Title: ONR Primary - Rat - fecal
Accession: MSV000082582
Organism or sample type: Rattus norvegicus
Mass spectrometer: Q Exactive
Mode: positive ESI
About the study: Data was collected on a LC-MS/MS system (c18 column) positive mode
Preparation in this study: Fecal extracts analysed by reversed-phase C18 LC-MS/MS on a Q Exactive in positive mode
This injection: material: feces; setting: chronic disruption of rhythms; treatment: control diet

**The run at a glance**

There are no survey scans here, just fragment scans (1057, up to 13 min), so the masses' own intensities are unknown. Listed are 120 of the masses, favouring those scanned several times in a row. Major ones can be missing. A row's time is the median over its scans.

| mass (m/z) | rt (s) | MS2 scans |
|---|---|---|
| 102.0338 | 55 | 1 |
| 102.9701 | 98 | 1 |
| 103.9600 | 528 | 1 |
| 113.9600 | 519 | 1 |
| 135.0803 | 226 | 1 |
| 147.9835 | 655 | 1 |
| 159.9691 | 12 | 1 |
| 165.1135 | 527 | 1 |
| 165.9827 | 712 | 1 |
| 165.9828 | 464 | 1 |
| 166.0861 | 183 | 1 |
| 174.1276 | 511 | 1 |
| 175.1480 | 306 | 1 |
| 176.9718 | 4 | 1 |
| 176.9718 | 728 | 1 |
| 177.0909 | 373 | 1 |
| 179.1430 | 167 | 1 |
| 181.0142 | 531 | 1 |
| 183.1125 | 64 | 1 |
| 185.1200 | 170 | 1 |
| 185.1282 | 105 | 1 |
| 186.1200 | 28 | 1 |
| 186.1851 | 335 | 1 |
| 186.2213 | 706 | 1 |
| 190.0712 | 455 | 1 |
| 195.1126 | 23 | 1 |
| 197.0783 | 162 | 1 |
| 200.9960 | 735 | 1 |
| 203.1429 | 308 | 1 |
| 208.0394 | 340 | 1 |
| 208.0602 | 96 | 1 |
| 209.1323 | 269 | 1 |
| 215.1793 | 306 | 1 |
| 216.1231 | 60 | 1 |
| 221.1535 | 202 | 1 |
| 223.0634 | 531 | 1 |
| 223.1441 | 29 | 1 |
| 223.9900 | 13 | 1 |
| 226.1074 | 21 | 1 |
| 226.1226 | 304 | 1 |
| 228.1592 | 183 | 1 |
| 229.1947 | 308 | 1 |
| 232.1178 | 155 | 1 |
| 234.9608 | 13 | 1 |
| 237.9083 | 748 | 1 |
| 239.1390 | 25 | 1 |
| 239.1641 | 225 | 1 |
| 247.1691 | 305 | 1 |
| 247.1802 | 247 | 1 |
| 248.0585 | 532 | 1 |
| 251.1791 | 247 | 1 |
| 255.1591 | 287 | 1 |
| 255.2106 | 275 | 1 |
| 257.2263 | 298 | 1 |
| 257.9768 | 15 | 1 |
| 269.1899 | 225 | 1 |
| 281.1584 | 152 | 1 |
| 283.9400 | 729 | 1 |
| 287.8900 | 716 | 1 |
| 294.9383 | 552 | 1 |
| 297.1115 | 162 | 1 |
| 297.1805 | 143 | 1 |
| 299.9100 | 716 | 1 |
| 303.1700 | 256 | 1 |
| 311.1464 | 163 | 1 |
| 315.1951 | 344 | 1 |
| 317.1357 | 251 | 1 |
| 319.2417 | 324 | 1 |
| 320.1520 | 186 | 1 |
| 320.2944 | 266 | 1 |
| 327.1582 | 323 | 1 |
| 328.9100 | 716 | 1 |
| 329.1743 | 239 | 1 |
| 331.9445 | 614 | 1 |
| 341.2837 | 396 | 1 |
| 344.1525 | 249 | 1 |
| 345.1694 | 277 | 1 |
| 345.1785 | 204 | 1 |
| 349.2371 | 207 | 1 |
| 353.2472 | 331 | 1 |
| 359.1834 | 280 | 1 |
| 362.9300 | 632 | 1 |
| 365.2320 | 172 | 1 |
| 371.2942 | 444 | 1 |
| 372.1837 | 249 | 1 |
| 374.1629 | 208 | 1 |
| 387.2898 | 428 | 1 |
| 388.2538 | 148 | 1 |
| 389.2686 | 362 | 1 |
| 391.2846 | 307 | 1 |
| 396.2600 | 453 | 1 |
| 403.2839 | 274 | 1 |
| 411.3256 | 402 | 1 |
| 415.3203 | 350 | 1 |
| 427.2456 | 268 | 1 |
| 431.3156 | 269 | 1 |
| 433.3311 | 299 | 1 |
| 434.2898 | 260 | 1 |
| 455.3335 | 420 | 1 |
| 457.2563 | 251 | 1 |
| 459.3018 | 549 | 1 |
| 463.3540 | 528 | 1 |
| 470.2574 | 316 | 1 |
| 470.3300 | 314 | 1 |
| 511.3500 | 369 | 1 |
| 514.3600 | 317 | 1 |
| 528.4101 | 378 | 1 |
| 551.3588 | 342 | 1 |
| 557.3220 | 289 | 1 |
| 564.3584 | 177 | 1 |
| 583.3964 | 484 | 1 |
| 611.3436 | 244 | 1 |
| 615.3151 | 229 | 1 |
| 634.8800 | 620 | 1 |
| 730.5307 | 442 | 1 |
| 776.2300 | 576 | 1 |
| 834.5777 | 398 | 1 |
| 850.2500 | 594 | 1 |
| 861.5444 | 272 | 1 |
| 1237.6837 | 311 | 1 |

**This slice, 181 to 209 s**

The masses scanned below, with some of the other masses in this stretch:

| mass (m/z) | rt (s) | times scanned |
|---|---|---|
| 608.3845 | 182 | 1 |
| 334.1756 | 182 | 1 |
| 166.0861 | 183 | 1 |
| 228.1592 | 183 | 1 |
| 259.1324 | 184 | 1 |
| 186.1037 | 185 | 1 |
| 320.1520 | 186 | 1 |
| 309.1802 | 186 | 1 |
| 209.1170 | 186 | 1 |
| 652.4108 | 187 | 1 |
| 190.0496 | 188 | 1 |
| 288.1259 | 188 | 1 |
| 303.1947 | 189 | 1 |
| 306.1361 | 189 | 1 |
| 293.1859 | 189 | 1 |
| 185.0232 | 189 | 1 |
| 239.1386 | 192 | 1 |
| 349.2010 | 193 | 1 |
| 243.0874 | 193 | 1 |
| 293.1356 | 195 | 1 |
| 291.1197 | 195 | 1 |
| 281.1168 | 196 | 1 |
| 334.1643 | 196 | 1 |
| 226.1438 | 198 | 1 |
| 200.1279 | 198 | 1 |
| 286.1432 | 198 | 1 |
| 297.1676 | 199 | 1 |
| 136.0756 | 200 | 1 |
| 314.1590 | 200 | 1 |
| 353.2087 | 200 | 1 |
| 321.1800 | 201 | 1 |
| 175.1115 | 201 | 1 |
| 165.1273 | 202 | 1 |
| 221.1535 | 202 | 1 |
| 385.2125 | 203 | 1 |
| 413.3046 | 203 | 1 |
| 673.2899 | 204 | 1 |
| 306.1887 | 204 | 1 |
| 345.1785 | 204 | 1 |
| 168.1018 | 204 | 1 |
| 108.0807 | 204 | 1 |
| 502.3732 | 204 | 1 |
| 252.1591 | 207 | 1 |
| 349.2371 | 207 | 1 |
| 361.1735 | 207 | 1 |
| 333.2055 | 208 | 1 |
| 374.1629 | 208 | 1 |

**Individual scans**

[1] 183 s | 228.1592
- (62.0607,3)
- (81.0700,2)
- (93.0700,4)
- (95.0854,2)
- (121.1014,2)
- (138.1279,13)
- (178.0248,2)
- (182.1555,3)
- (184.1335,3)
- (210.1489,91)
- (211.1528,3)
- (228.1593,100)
Composition C12H22NO3+; not identified further. Estimated probability 0.99.
Annotated peaks: 93.0700 C7H9+; 138.1279 C9H16N+; 210.1489 C12H20NO2+; 228.1593 C12H22NO3+ (precursor)

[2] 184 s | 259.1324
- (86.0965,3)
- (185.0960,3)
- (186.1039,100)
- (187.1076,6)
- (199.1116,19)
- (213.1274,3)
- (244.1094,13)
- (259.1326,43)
Composition C16H19O3+; not identified further. Estimated probability 0.99.
Annotated peaks: 186.1039 C13H14O+•; 199.1116 C14H15O+; 244.1094 C15H16O3+•; 259.1326 C16H19O3+ (precursor)

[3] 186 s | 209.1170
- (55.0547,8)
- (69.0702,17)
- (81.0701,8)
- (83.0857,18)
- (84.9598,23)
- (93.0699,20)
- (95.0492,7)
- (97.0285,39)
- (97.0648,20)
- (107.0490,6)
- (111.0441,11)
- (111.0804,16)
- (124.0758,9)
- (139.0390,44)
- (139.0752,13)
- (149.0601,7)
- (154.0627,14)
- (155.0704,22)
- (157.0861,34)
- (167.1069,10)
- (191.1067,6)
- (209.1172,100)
Composition C12H17O3+; not identified further. Estimated probability 1.00.
Annotated peaks: 55.0547 C4H7+; 69.0702 C5H9+; 81.0701 C6H9+; 83.0857 C6H11+; 93.0699 C7H9+; 95.0492 C6H7O+; 97.0285 C5H5O2+; 97.0648 C6H9O+; 107.0490 C7H7O+; 111.0441 C6H7O2+; 111.0804 C7H11O+; 139.0390 C7H7O3+; 139.0752 C8H11O2+; 149.0601 C9H9O2+; 154.0627 C8H10O3+•; 155.0704 C8H11O3+; 157.0861 C8H13O3+; 167.1069 C10H15O2+; 191.1067 C12H15O2+; 209.1172 C12H17O3+ (precursor)

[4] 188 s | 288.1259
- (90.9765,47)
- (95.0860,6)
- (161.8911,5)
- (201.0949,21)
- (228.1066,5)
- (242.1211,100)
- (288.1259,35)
Composition C13H22NO4S+; not identified further. Estimated probability 0.91. Likely class: Carboxylic acids and derivatives.
Annotated peaks: 95.0860 C7H11+; 201.0949 C10H17O2S+; 242.1211 C12H20NO2S+; 288.1259 C13H22NO4S+ (precursor)

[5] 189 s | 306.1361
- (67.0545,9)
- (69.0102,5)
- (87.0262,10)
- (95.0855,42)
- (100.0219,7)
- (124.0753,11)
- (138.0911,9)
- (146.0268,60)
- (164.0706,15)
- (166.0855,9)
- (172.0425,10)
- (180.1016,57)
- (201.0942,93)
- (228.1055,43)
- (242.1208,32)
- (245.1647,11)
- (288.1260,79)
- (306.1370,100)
Ion C13H24NO5S+, likely [M+H]+ of C13H23NO5S; structure open. Estimated probability 0.97. Likely class: Carboxylic acids and derivatives.
Annotated peaks: 67.0545 C5H7+; 87.0262 C4H7S+; 95.0855 C7H11+; 100.0219 C4H6NS+; 124.0753 C7H10NO+; 138.0911 C8H12NO+; 146.0268 C5H8NO2S+; 164.0706 C9H10NO2+; 166.0855 C9H12NO2+; 172.0425 C7H10NO2S+; 180.1016 C10H14NO2+; 201.0942 C10H17O2S+; 228.1055 C11H18NO2S+; 242.1208 C12H20NO2S+; 288.1260 C13H22NO4S+; 306.1370 C13H24NO5S+ (precursor)

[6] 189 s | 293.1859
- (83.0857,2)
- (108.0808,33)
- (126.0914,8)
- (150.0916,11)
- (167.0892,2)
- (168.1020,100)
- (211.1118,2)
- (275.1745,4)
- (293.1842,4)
Composition C16H25N2O3+; not identified further. Estimated probability 0.98.
Annotated peaks: 108.0808 C7H10N+; 126.0914 C7H12NO+; 150.0916 C9H12NO+; 168.1020 C9H14NO2+; 293.1842 C16H25N2O3+ (precursor)

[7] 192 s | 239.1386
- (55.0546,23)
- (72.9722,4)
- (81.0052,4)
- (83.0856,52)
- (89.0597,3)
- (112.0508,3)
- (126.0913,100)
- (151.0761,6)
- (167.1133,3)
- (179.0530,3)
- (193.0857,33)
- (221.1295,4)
Composition C12H19N2O3+; not identified further. Estimated probability 0.99.
Annotated peaks: 55.0546 C4H7+; 83.0856 C6H11+; 126.0913 C7H12NO+; 151.0761 C9H11O2+; 193.0857 C11H13O3+

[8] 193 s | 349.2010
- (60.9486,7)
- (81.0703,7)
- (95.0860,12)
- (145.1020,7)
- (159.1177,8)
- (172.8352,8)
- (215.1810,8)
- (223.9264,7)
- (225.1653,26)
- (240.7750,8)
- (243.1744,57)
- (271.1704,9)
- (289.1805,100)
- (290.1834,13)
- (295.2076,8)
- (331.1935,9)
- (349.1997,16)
Ion C20H29O5+, likely [M+H]+ of C20H28O5; structure open. Estimated probability 0.96.
Annotated peaks: 81.0703 C6H9+; 95.0860 C7H11+; 145.1020 C11H13+; 159.1177 C12H15+; 243.1744 C17H23O+; 271.1704 C18H23O2+; 289.1805 C18H25O3+; 349.1997 C20H29O5+ (precursor)
Structure candidates for C20H28O5 [M+H]+, most likely first: Gibberellin A53, C=C1CC23CC1(O)CCC2C1(C)CCCC(C)(C(=O)O)C1C3C(=O)O: 18%; CC(=O)OC1CCC2(C)C(C1)CC1OC3OC(=O)C4(C)CCC2C1C34: 7%; other: 75%

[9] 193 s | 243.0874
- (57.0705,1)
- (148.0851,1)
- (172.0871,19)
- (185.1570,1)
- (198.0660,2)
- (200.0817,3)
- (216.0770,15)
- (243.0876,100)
C12H10N4O2, seen as [M+H]+; assigned to lumichrome, Cc1cc2nc3[nH]c(=O)[nH]c(=O)c3nc2cc1C. Estimated probability 0.95.
Annotated peaks: 172.0871 C10H10N3+; 198.0660 C11H8N3O+; 200.0817 C11H10N3O+; 216.0770 C11H10N3O2+; 243.0876 C12H11N4O2+ (precursor)
Structure candidates for C12H10N4O2 [M+H]+, most likely first: lumichrome, Cc1cc2nc3[nH]c(=O)[nH]c(=O)c3nc2cc1C: 95%; other: 5%

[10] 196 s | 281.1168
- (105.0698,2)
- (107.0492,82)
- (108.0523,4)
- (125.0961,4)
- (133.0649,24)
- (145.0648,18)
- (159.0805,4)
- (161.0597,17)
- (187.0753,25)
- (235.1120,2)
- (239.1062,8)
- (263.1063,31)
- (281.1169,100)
Composition C18H17O3+; not identified further. Estimated probability 1.00.
Annotated peaks: 107.0492 C7H7O+; 133.0649 C9H9O+; 145.0648 C10H9O+; 159.0805 C11H11O+; 161.0597 C10H9O2+; 187.0753 C12H11O2+; 239.1062 C16H15O2+; 263.1063 C18H15O2+; 281.1169 C18H17O3+ (precursor)

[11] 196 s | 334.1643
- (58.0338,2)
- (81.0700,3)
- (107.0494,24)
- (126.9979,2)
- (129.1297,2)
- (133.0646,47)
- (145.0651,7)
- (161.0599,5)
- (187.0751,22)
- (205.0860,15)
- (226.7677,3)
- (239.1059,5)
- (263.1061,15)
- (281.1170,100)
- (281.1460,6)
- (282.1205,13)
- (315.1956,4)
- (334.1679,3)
Ion C18H24NO5+, likely [M+NH4]+ of C18H20O5; structure open. Estimated probability 0.97.
Annotated peaks: 107.0494 C7H7O+; 133.0646 C9H9O+; 145.0651 C10H9O+; 161.0599 C10H9O2+; 187.0751 C12H11O2+; 205.0860 C12H13O3+; 239.1059 C16H15O2+; 263.1061 C18H15O2+; 281.1170 C18H17O3+; 334.1679 C18H24NO5+ (precursor)

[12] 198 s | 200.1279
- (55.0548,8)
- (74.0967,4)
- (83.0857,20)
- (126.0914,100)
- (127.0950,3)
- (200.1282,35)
Composition C10H18NO3+; not identified further. Estimated probability 1.00.
Annotated peaks: 55.0548 C4H7+; 83.0857 C6H11+; 126.0914 C7H12NO+; 200.1282 C10H18NO3+ (precursor)

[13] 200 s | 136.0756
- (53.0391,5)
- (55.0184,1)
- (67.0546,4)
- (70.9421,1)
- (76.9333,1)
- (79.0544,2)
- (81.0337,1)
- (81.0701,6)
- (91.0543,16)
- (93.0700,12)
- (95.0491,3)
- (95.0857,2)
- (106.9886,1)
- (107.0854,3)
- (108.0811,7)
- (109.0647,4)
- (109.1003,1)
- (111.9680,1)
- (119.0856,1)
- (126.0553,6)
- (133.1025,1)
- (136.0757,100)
Composition C8H10NO+; not identified further. Estimated probability 1.00.
Annotated peaks: 53.0391 C4H5+; 55.0184 C3H3O+; 67.0546 C5H7+; 79.0544 C6H7+; 81.0337 C5H5O+; 81.0701 C6H9+; 91.0543 C7H7+; 93.0700 C7H9+; 95.0491 C6H7O+; 108.0811 C7H10N+; 109.0647 C7H9O+; 136.0757 C8H10NO+ (precursor)

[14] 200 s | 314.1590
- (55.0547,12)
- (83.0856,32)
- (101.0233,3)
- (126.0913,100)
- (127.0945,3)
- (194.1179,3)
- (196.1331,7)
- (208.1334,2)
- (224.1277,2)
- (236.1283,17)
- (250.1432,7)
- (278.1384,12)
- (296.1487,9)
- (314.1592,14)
Composition C15H24NO6+; not identified further. Estimated probability 0.97.
Annotated peaks: 55.0547 C4H7+; 83.0856 C6H11+; 126.0913 C7H12NO+; 196.1331 C11H18NO2+; 236.1283 C13H18NO3+; 250.1432 C14H20NO3+; 278.1384 C15H20NO4+; 296.1487 C15H22NO5+; 314.1592 C15H24NO6+ (precursor)

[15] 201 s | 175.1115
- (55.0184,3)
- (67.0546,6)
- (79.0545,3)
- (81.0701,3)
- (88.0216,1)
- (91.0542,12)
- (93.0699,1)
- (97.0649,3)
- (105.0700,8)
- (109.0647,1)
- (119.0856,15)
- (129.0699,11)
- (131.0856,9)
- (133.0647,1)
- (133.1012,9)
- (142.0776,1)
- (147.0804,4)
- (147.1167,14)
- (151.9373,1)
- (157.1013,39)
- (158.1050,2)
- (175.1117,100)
Composition C12H15O+; not identified further. Estimated probability 1.00.
Annotated peaks: 55.0184 C3H3O+; 67.0546 C5H7+; 79.0545 C6H7+; 81.0701 C6H9+; 91.0542 C7H7+; 97.0649 C6H9O+; 105.0700 C8H9+; 119.0856 C9H11+; 129.0699 C10H9+; 131.0856 C10H11+; 133.1012 C10H13+; 147.0804 C10H11O+; 147.1167 C11H15+; 157.1013 C12H13+; 175.1117 C12H15O+ (precursor)

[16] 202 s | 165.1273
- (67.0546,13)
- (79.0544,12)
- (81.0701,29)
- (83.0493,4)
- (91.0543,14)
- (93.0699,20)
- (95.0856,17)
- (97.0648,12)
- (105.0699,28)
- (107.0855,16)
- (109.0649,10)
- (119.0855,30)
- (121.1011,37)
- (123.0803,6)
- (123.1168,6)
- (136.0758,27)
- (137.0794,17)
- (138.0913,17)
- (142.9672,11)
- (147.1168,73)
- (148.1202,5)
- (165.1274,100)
Composition C11H17O+; not identified further. Estimated probability 1.00. Likely class: Organooxygen compounds.
Annotated peaks: 67.0546 C5H7+; 79.0544 C6H7+; 81.0701 C6H9+; 83.0493 C5H7O+; 91.0543 C7H7+; 93.0699 C7H9+; 95.0856 C7H11+; 97.0648 C6H9O+; 105.0699 C8H9+; 107.0855 C8H11+; 109.0649 C7H9O+; 119.0855 C9H11+; 121.1011 C9H13+; 123.0803 C8H11O+; 123.1168 C9H15+; 147.1168 C11H15+; 165.1274 C11H17O+ (precursor)

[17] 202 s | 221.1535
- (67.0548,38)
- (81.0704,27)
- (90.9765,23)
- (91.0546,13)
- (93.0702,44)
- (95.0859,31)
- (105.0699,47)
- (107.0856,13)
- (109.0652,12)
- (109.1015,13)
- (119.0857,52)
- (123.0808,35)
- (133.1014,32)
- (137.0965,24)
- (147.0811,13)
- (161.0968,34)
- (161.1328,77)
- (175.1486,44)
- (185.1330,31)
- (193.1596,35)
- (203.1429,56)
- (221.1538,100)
Composition C14H21O2+; not identified further. Estimated probability 1.00.
Annotated peaks: 67.0548 C5H7+; 81.0704 C6H9+; 91.0546 C7H7+; 93.0702 C7H9+; 95.0859 C7H11+; 105.0699 C8H9+; 107.0856 C8H11+; 109.0652 C7H9O+; 109.1015 C8H13+; 119.0857 C9H11+; 123.0808 C8H11O+; 133.1014 C10H13+; 137.0965 C9H13O+; 147.0811 C10H11O+; 161.0968 C11H13O+; 161.1328 C12H17+; 175.1486 C13H19+; 185.1330 C14H17+; 193.1596 C13H21O+; 203.1429 C14H19O+; 221.1538 C14H21O2+ (precursor)

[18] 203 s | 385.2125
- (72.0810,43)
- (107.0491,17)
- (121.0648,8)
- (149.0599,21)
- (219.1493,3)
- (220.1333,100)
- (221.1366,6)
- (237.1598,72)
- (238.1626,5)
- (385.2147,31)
Composition C22H29N2O4+; not identified further. Estimated probability 0.98.
Annotated peaks: 72.0810 C4H10N+; 107.0491 C7H7O+; 121.0648 C8H9O+; 149.0599 C9H9O2+; 220.1333 C13H18NO2+; 237.1598 C13H21N2O2+; 385.2147 C22H29N2O4+ (precursor)

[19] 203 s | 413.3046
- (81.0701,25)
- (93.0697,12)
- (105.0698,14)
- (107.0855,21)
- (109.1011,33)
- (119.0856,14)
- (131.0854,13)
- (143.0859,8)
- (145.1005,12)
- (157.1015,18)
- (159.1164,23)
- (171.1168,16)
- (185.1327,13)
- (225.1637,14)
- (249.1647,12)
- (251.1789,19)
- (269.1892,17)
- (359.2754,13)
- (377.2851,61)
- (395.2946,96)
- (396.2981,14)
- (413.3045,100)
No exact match. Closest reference: 5beta-Bufol, CC(CCCC(C)(O)CO)C1CCC2C3C(O)CC4CC(O)CCC4(C)C3CC(O)C12C ([M+H-2H2O]+ 417.3363), shifted by -4.0313 (-H4). That gives C27H41O3+. The scaffold is a hypothesis.
Annotated peaks: 105.0698 C8H9+; 107.0855 C8H11+; 109.1011 C8H13+; 119.0856 C9H11+; 131.0854 C10H11+; 143.0859 C11H11+; 145.1005 C11H13+; 157.1015 C12H13+; 159.1164 C12H15+; 171.1168 C13H15+; 185.1327 C14H17+; 225.1637 C17H21+; 251.1789 C19H23+; 269.1892 C19H25O+; 377.2851 C27H37O+; 395.2946 C27H39O2+; 413.3045 C27H41O3+ (precursor)

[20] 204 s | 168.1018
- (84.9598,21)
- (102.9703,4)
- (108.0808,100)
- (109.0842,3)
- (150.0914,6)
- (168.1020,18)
Ion C9H14NO2+, likely [M+H]+ of C9H13NO2; structure open. Estimated probability 0.99.
Annotated peaks: 108.0808 C7H10N+; 150.0914 C9H12NO+; 168.1020 C9H14NO2+ (precursor)

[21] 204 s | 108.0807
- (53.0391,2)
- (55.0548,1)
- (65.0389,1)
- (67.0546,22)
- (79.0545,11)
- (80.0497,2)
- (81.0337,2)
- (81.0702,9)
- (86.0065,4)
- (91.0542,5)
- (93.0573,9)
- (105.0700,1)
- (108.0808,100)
Composition C7H10N+; not identified further. Estimated probability 1.00.
Annotated peaks: 53.0391 C4H5+; 55.0548 C4H7+; 65.0389 C5H5+; 67.0546 C5H7+; 79.0545 C6H7+; 80.0497 C5H6N+; 81.0702 C6H9+; 91.0542 C7H7+; 93.0573 C6H7N+•; 108.0808 C7H10N+ (precursor)

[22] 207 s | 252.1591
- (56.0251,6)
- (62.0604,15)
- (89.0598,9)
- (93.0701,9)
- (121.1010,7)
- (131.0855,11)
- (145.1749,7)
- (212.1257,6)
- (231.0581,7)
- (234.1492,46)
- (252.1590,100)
Composition C14H22NO3+; not identified further. Estimated probability 0.98.
Annotated peaks: 62.0604 C2H8NO+; 93.0701 C7H9+; 121.1010 C9H13+; 131.0855 C10H11+; 234.1492 C14H20NO2+; 252.1590 C14H22NO3+ (precursor)
Structure candidates for C14H21NO3 [M+H]+, most likely first: CCC=CCC1C(=O)C=CC1CC(=O)NCCO: 10%; O=C(C=C1CCC2CCCC(=O)C2C1)NCCO: 4%; other: 86%

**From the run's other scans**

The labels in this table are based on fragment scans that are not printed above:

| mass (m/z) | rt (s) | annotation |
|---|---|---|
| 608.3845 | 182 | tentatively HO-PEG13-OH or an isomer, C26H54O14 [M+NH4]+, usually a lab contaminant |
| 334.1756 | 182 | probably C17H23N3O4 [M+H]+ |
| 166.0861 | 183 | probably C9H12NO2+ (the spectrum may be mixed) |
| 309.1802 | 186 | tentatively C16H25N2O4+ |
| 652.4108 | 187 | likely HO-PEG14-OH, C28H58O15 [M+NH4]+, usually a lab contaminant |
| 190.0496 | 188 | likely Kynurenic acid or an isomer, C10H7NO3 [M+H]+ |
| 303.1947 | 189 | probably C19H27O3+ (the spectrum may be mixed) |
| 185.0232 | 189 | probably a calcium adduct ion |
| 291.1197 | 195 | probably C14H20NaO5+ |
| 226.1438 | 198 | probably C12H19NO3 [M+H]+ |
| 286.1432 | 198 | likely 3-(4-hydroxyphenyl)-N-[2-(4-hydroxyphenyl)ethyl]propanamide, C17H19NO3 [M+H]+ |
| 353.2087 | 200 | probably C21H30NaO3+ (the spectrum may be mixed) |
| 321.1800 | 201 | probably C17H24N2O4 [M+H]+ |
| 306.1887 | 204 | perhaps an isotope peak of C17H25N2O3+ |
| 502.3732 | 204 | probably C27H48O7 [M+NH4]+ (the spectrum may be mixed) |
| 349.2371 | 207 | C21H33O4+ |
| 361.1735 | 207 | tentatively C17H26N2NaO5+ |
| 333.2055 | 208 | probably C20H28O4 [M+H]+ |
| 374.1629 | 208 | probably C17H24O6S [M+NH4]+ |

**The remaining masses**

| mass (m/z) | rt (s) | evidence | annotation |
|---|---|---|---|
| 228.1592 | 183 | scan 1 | C12H22NO3+ |
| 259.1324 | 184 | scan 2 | C16H19O3+ |
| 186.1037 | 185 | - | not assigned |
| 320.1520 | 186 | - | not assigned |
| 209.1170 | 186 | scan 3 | C12H17O3+ |
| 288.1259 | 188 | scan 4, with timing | probably [M+H-H2O]+ of the molecule that gives 306.1361 (C13H23NO5S) |
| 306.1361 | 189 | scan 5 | probably C13H23NO5S [M+H]+ |
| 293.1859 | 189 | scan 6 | C16H25N2O3+ |
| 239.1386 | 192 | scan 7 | C12H19N2O3+ |
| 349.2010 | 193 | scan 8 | probably C20H28O5 [M+H]+ |
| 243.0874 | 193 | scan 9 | lumichrome, C12H10N4O2 [M+H]+ |
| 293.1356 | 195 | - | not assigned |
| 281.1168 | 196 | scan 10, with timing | probably [M+H-2H2O]+ of the molecule that gives 334.1643 (C18H20O5) |
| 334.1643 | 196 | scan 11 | probably C18H20O5 [M+NH4]+ |
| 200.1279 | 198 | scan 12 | C10H18NO3+ |
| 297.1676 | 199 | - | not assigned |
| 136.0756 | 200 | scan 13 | C8H10NO+ |
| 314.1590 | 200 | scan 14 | C15H24NO6+ |
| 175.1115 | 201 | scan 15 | C12H15O+ |
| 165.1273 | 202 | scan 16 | C11H17O+ |
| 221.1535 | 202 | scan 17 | C14H21O2+ |
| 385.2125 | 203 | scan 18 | C22H29N2O4+ |
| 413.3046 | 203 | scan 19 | C27H41O3+ |
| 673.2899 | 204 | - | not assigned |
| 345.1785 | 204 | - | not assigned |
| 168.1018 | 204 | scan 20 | probably C9H13NO2 [M+H]+ |
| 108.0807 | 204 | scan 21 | C7H10N+ |
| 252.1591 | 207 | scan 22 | C14H22NO3+ |

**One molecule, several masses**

- At 189 s, 2 masses probably come from one molecule, C13H23NO5S: 306.1361 [M+H]+ and 288.1259 [M+H-H2O]+.
- At 196 s, 2 masses probably come from one molecule, C18H20O5: 334.1643 [M+NH4]+ and 281.1168 [M+H-2H2O]+.